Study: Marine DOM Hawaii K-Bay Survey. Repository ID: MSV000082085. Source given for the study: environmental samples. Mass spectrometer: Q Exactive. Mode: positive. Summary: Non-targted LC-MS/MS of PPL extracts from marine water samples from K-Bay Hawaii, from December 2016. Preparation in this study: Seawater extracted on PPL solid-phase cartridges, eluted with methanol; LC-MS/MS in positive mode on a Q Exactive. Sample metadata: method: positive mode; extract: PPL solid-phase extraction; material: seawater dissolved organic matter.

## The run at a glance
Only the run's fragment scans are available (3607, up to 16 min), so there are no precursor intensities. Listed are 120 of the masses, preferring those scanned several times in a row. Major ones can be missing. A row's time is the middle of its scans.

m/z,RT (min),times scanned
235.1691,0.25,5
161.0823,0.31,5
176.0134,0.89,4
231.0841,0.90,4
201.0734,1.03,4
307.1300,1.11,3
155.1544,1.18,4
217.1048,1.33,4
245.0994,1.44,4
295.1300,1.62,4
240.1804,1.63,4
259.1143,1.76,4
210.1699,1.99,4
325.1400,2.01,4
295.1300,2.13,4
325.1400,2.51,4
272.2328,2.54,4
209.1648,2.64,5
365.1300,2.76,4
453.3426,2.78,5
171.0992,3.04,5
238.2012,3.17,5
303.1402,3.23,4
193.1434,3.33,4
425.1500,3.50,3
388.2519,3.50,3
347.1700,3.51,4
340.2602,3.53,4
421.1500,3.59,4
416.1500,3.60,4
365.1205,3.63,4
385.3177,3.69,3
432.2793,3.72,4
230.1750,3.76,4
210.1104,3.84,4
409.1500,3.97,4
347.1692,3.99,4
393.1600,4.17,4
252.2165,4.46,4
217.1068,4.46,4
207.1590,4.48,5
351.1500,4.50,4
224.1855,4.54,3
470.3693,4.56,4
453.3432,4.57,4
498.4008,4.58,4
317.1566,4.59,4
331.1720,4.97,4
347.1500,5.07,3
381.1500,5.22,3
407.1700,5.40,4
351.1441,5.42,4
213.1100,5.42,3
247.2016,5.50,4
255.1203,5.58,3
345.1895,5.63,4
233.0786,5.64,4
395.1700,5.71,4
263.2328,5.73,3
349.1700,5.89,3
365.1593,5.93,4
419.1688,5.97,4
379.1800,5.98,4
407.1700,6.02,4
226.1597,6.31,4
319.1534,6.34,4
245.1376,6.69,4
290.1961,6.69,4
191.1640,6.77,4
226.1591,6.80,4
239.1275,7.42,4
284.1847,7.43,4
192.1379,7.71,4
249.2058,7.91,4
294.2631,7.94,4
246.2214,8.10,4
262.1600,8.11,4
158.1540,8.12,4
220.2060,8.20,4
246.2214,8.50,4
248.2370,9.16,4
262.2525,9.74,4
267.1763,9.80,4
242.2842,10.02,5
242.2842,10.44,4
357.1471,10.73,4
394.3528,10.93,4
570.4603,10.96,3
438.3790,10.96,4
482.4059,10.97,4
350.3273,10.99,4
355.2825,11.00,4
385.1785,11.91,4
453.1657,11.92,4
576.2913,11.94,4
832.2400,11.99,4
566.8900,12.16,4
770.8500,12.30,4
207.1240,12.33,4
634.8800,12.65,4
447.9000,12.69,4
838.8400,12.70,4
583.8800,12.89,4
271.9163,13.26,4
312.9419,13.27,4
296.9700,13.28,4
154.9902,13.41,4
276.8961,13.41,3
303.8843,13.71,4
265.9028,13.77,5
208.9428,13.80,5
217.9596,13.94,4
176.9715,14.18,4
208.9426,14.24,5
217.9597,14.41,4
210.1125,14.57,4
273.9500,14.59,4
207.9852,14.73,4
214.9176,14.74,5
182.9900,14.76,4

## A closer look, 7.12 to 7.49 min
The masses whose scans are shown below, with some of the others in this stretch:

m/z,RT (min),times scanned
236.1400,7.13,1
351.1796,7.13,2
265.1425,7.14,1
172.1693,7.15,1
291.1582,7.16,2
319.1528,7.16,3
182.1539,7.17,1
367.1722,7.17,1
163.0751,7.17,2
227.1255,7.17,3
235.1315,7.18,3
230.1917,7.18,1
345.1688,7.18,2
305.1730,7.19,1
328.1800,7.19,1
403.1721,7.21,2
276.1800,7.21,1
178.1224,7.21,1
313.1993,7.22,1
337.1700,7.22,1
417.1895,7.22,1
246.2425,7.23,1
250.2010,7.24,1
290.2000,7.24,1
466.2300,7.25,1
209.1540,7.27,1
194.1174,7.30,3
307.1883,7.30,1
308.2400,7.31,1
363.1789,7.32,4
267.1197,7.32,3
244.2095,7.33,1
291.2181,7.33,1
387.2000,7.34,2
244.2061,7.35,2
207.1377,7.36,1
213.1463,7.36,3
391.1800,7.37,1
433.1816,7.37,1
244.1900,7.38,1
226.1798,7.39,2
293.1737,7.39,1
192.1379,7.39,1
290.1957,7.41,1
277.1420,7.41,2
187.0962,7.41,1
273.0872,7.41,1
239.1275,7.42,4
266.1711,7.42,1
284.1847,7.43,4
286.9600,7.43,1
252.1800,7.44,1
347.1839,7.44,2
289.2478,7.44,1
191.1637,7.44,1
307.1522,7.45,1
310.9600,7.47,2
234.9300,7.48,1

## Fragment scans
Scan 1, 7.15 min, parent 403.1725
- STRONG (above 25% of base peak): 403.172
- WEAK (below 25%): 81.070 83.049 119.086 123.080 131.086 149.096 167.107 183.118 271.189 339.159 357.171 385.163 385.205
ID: Tentative composition C20H28NaO7+. Estimated probability 0.57.
Peak formulas, by exact mass: 403.172 precursor; 385.163 C20H26NaO6+ loss of H2O; 183.118 C14H15+; 167.107 C10H15O2+; 149.096 C10H13O+; 131.086 C10H11+; 123.080 C8H11O+; 119.086 C9H11+; 83.049 C5H7O+; 81.070 C6H9+

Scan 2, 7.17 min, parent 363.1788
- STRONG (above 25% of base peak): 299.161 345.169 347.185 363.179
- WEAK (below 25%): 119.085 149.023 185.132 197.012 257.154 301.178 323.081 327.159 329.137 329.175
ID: Likely formula C20H26O6 ([M+H]+, ion C20H27O6+). Estimated probability 0.84.
Peak formulas, by exact mass: 363.179 precursor; 345.169 C20H25O5+ loss of H2O; 329.137 C19H21O5+; 327.159 C20H23O4+ loss of 2 H2O; 301.178 C19H25O3+ loss of CH2O3; 257.154 C17H21O2+; 185.132 C14H17+; 149.023 C8H5O3+; 119.085 C9H11+

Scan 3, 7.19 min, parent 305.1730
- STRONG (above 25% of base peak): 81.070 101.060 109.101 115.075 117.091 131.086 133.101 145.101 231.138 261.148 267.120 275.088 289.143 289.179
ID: The ion is C18H25O4+. A better scan would help confirm this. Estimated probability 0.90.
Peak formulas, by exact mass: 289.143 C17H21O4+ loss of CH4; 261.148 C16H21O3+ loss of C2H4O; 231.138 C15H19O2+ loss of C3H6O2; 145.101 C11H13+; 133.101 C10H13+; 131.086 C10H11+; 117.091 C6H13O2+; 115.075 C6H11O2+; 109.101 C8H13+; 101.060 C5H9O2+; 81.070 C6H9+

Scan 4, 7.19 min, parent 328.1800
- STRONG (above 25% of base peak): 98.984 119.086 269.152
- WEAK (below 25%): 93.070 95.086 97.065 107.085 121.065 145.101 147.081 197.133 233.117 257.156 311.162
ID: Low-mass fragments fit 145.101 C11H13+, 119.086 C9H11+, 107.085 C8H11+, 95.086 C7H11+, 93.070 C7H9+. No confident formula. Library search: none.

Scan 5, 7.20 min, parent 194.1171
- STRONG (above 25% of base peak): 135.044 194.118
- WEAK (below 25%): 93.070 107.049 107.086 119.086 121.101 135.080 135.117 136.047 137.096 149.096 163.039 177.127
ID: The ion is C11H16NO2+. Estimated probability 0.99.
Peak formulas, by exact mass: 194.118 precursor; 137.096 C9H13O+ loss of C2H3NO; 135.117 C10H15+ loss of CHNO2; 135.044 C8H7O2+ loss of C3H9N; 121.101 C9H13+ loss of C2H3NO2; 119.086 C9H11+ loss of C2H5NO2; 107.086 C8H11+ loss of C3H5NO2; 107.049 C7H7O+ loss of C4H9NO; 93.070 C7H9+

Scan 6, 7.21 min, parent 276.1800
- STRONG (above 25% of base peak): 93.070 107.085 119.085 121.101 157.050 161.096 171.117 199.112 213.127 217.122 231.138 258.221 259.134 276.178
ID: Low-mass fragments fit 171.117 C13H15+, 121.101 C9H13+, 93.070 C7H9+. No confident formula. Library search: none.

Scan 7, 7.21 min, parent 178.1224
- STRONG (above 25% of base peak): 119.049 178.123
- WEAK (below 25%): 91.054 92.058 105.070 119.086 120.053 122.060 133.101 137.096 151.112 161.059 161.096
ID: The ion is C11H16NO+. Estimated probability 1.00.
Peak formulas, by exact mass: 178.123 precursor; 133.101 C10H13+ loss of CH3NO; 119.086 C9H11+ loss of C2H5NO; 119.049 C8H7O+ loss of C3H9N; 91.054 C7H7+ loss of C4H9NO

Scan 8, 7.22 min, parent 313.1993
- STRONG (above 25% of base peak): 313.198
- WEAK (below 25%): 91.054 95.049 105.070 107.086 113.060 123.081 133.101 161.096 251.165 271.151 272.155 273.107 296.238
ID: Low-mass fragments fit 133.101 C10H13+, 107.086 C8H11+, 105.070 C8H9+, 91.054 C7H7+. Possible markers: 91.054 (benzyl or tropylium). No confident formula. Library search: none.

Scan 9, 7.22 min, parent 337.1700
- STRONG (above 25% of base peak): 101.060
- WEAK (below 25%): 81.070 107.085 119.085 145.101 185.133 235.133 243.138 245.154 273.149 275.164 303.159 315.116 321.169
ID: Low-mass fragments fit 145.101 C11H13+, 119.085 C9H11+, 107.085 C8H11+, 81.070 C6H9+. No confident formula. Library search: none.

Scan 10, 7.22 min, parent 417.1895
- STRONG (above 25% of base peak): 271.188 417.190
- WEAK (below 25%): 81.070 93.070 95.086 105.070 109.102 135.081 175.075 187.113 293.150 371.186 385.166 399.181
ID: Tentative composition C23H29O7+. Estimated probability 0.56.
Peak formulas, by exact mass: 417.190 precursor; 399.181 C23H27O6+ loss of H2O; 385.166 C22H25O6+ loss of CH4O; 371.186 C22H27O5+ loss of CH2O2; 187.113 C13H15O+; 175.075 C11H11O2+; 135.081 C9H11O+; 109.102 C8H13+; 105.070 C8H9+; 95.086 C7H11+; 93.070 C7H9+; 81.070 C6H9+

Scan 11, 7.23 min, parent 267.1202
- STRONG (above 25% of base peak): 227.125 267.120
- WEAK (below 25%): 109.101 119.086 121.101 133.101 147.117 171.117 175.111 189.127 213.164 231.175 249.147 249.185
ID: Likely formula C12H20O5 ([M+Na]+, ion C12H20NaO5+). Estimated probability 0.82.
Peak formulas, by exact mass: 267.120 precursor; 175.111 C12H15O+; 147.117 C11H15+; 133.101 C10H13+; 121.101 C9H13+; 119.086 C9H11+; 109.101 C8H13+

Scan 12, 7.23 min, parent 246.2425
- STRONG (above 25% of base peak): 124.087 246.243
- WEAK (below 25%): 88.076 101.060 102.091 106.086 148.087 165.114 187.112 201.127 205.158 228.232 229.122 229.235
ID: The ion is C14H32NO2+.

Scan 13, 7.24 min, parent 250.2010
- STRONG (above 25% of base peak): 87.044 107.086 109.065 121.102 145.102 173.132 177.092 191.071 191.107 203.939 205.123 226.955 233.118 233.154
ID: No confident formula. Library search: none.

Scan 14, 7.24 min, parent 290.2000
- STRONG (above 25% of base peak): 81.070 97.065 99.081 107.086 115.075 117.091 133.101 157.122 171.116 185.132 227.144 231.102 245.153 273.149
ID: Low-mass fragments fit 81.070 C6H9+. No confident formula. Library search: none.

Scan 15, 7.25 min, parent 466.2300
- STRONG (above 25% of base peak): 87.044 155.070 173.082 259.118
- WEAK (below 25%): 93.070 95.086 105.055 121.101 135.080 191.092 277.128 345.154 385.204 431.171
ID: [M+NH4]+ of C20H32O11; a weak lead is CC(O)CC(=O)OC(C)CC(=O)OC(C)CC(=O)OC(C)CC(=O)OC(C)CC(=O)O or something close to it. Estimated probability 0.50. Likely class: Carboxylic acids and derivatives.
Candidates for C20H32O11 [M+NH4]+, with the chance of each: CC(O)CC(=O)OC(C)CC(=O)OC(C)CC(=O)OC(C)CC(=O)OC(C)CC(=O)O, p=0.41; other, p=0.59
Peak formulas, by exact mass: 345.154 C16H25O8+; 277.128 C12H21O7+; 259.118 C12H19O6+; 191.092 C8H15O5+; 173.082 C8H13O4+; 155.070 C8H11O3+; 135.080 C9H11O+; 121.101 C9H13+; 105.055 C4H9O3+; 95.086 C7H11+; 93.070 C7H9+; 87.044 C4H7O2+

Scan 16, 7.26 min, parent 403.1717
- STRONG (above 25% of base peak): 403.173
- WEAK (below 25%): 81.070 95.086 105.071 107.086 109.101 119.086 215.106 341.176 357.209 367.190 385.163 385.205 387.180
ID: Likely formula C20H28O7 ([M+Na]+, ion C20H28NaO7+). Estimated probability 0.87.
Peak formulas, by exact mass: 403.173 precursor; 385.163 C20H26NaO6+ loss of H2O; 215.106 C14H15O2+; 119.086 C9H11+; 109.101 C8H13+; 107.086 C8H11+; 105.071 C8H9+; 95.086 C7H11+; 81.070 C6H9+

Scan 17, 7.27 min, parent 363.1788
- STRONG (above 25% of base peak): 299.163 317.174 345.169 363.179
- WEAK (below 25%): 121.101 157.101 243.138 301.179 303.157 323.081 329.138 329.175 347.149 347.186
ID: Likely formula C20H26O6 ([M+H]+, ion C20H27O6+). Estimated probability 0.89.
Peak formulas, by exact mass: 363.179 precursor; 347.149 C19H23O6+ loss of CH4; 345.169 C20H25O5+ loss of H2O; 329.138 C19H21O5+; 317.174 C19H25O4+ loss of CH2O2; 301.179 C19H25O3+ loss of CH2O3; 299.163 C19H23O3+ loss of CH2O2 + H2O; 243.138 C16H19O2+; 157.101 C12H13+; 121.101 C9H13+

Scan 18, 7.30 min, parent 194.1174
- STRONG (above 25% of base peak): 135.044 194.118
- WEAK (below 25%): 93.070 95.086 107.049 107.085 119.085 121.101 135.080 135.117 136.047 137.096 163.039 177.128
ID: The ion is C11H16NO2+. Estimated probability 0.99.
Peak formulas, by exact mass: 194.118 precursor; 137.096 C9H13O+ loss of C2H3NO; 135.117 C10H15+ loss of CHNO2; 135.080 C9H11O+ loss of C2H5NO; 135.044 C8H7O2+ loss of C3H9N; 121.101 C9H13+ loss of C2H3NO2; 119.085 C9H11+ loss of C2H5NO2; 107.085 C8H11+ loss of C3H5NO2; 107.049 C7H7O+ loss of C4H9NO; 95.086 C7H11+ loss of C4H5NO2; 93.070 C7H9+

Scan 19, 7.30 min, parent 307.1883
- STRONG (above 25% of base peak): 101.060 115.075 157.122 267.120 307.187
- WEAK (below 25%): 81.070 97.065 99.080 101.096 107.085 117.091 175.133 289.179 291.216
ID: Likely formula C16H28O4 ([M+Na]+, ion C16H28NaO4+). Estimated probability 0.72.
Peak formulas, by exact mass: 307.187 precursor; 289.179 C16H26NaO3+ loss of H2O; 175.133 C9H19O3+; 157.122 C9H17O2+; 117.091 C6H13O2+; 115.075 C6H11O2+; 107.085 C8H11+; 101.096 C6H13O+; 101.060 C5H9O2+; 99.080 C6H11O+; 97.065 C6H9O+; 81.070 C6H9+

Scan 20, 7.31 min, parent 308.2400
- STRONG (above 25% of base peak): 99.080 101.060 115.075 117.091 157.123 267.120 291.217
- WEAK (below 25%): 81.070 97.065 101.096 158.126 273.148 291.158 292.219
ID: Likely formula C15H30O5 ([M+NH4]+, ion C15H34NO5+). Estimated probability 0.84.
Peak formulas, by exact mass: 291.217 C15H31O5+ loss of NH3; 157.123 C9H17O2+; 117.091 C6H13O2+; 115.075 C6H11O2+; 101.096 C6H13O+; 101.060 C5H9O2+; 99.080 C6H11O+; 97.065 C6H9O+; 81.070 C6H9+

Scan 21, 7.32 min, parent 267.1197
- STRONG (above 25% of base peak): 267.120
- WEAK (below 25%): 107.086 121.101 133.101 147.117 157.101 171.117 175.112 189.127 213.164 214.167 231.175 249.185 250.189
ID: Likely formula C12H20O5 ([M+Na]+, ion C12H20NaO5+).

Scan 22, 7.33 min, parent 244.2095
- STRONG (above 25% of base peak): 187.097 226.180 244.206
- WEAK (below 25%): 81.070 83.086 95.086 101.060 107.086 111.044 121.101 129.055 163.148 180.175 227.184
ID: Low-mass fragments fit 83.086 C6H11+. No confident formula. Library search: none.

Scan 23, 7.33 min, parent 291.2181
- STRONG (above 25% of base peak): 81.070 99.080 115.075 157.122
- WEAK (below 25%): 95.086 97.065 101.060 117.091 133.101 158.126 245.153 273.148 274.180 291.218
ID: Likely formula C15H30O5 ([M+H]+, ion C15H31O5+). Estimated probability 0.82.
Peak formulas, by exact mass: 291.218 precursor; 157.122 C9H17O2+; 133.101 C10H13+; 117.091 C6H13O2+; 115.075 C6H11O2+; 101.060 C5H9O2+; 99.080 C6H11O+; 97.065 C6H9O+; 95.086 C7H11+; 81.070 C6H9+

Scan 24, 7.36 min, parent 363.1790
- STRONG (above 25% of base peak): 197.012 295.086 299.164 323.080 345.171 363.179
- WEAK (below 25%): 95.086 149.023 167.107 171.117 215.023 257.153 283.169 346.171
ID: Likely formula C20H26O6 ([M+H]+, ion C20H27O6+). Estimated probability 0.79.
Peak formulas, by exact mass: 363.179 precursor; 345.171 C20H25O5+ loss of H2O; 299.164 C19H23O3+ loss of CH2O2 + H2O; 283.169 C19H23O2+ loss of CH4O4; 257.153 C17H21O2+; 171.117 C13H15+; 167.107 C10H15O2+; 149.023 C8H5O3+; 95.086 C7H11+

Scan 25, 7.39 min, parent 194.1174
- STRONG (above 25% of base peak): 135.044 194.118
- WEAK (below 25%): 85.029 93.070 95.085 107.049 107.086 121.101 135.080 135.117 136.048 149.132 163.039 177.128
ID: The ion is C11H16NO2+. Estimated probability 0.99.
Peak formulas, by exact mass: 194.118 precursor; 135.117 C10H15+ loss of CHNO2; 135.044 C8H7O2+ loss of C3H9N; 121.101 C9H13+ loss of C2H3NO2; 107.086 C8H11+ loss of C3H5NO2; 107.049 C7H7O+ loss of C4H9NO; 93.070 C7H9+; 85.029 C4H5O2+

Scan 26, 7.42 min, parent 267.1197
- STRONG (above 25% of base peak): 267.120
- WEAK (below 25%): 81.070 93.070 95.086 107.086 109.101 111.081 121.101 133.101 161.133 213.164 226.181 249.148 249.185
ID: Likely formula C12H20O5 ([M+Na]+, ion C12H20NaO5+). A better scan would help confirm this. Estimated probability 0.77.
Peak formulas, by exact mass: 267.120 precursor; 133.101 C10H13+; 121.101 C9H13+; 111.081 C7H11O+; 109.101 C8H13+; 107.086 C8H11+; 95.086 C7H11+; 93.070 C7H9+; 81.070 C6H9+

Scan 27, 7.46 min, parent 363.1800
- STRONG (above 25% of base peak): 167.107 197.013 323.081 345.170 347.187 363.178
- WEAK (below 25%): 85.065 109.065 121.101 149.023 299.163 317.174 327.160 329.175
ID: Likely formula C20H26O6 ([M+H]+, ion C20H27O6+). Estimated probability 0.83.
Peak formulas, by exact mass: 363.178 precursor; 345.170 C20H25O5+ loss of H2O; 327.160 C20H23O4+ loss of 2 H2O; 317.174 C19H25O4+ loss of CH2O2; 299.163 C19H23O3+ loss of CH2O2 + H2O; 167.107 C10H15O2+; 149.023 C8H5O3+; 121.101 C9H13+; 109.065 C7H9O+; 85.065 C5H9O+

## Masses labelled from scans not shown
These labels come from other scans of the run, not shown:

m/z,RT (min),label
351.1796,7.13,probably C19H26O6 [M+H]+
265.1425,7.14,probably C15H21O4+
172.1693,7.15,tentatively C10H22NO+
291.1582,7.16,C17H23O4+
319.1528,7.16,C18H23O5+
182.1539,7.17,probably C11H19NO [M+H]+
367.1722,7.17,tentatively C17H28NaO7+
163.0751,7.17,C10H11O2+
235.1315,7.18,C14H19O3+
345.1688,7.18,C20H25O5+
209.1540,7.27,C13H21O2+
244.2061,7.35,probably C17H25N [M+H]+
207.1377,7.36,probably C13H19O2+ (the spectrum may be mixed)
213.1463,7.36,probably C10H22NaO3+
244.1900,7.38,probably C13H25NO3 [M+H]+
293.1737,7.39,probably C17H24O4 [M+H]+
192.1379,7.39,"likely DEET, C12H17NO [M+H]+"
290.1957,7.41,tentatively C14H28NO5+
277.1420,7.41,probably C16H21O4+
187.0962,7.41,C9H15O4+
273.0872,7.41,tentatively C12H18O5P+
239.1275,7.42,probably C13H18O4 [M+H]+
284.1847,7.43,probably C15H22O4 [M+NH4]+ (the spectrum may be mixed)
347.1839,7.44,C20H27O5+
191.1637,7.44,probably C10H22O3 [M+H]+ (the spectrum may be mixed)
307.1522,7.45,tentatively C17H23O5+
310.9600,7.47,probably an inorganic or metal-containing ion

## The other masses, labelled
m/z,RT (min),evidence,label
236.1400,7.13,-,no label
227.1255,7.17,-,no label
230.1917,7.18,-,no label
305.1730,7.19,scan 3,probably C18H25O4+
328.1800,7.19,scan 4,no label
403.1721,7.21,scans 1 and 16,probably C20H28O7 [M+Na]+
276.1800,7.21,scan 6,no label
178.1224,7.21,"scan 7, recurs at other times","C11H16NO+ (perhaps background, or a peak's tail)"
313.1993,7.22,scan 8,no label
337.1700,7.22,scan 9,no label
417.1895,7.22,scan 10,tentatively C23H29O7+
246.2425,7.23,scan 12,probably C14H32NO2+
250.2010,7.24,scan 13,no label
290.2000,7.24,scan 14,no label
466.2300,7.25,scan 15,"tentatively CC(O)CC(=O)OC(C)CC(=O)OC(C)CC(=O)OC(C)CC(=O)OC(C)CC(=O)O or an isomer, C20H32O11 [M+NH4]+"
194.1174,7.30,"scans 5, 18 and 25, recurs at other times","C11H16NO2+ (perhaps background, or a peak's tail)"
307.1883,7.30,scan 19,probably C16H28O4 [M+Na]+
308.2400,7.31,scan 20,probably C15H30O5 [M+NH4]+
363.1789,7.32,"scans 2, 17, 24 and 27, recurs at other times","probably C20H26O6 [M+H]+ (perhaps background, or a peak's tail)"
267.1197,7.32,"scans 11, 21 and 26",probably C12H20O5 [M+Na]+
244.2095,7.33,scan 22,no label
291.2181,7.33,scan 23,probably C15H30O5 [M+H]+
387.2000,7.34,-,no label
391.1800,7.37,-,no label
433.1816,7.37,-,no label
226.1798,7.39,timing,probably [M+H-H2O]+ of the molecule that gives 244.1900 (C13H25NO3)
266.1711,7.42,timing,probably [M+Na]+ of the molecule that gives 244.1900 (C13H25NO3)
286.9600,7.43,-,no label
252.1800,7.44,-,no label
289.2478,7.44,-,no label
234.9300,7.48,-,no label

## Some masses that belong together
- At 7.38 min, 3 masses probably come from one molecule, C13H25NO3: 244.1900 [M+H]+, 266.1711 [M+Na]+ and 226.1798 [M+H-H2O]+.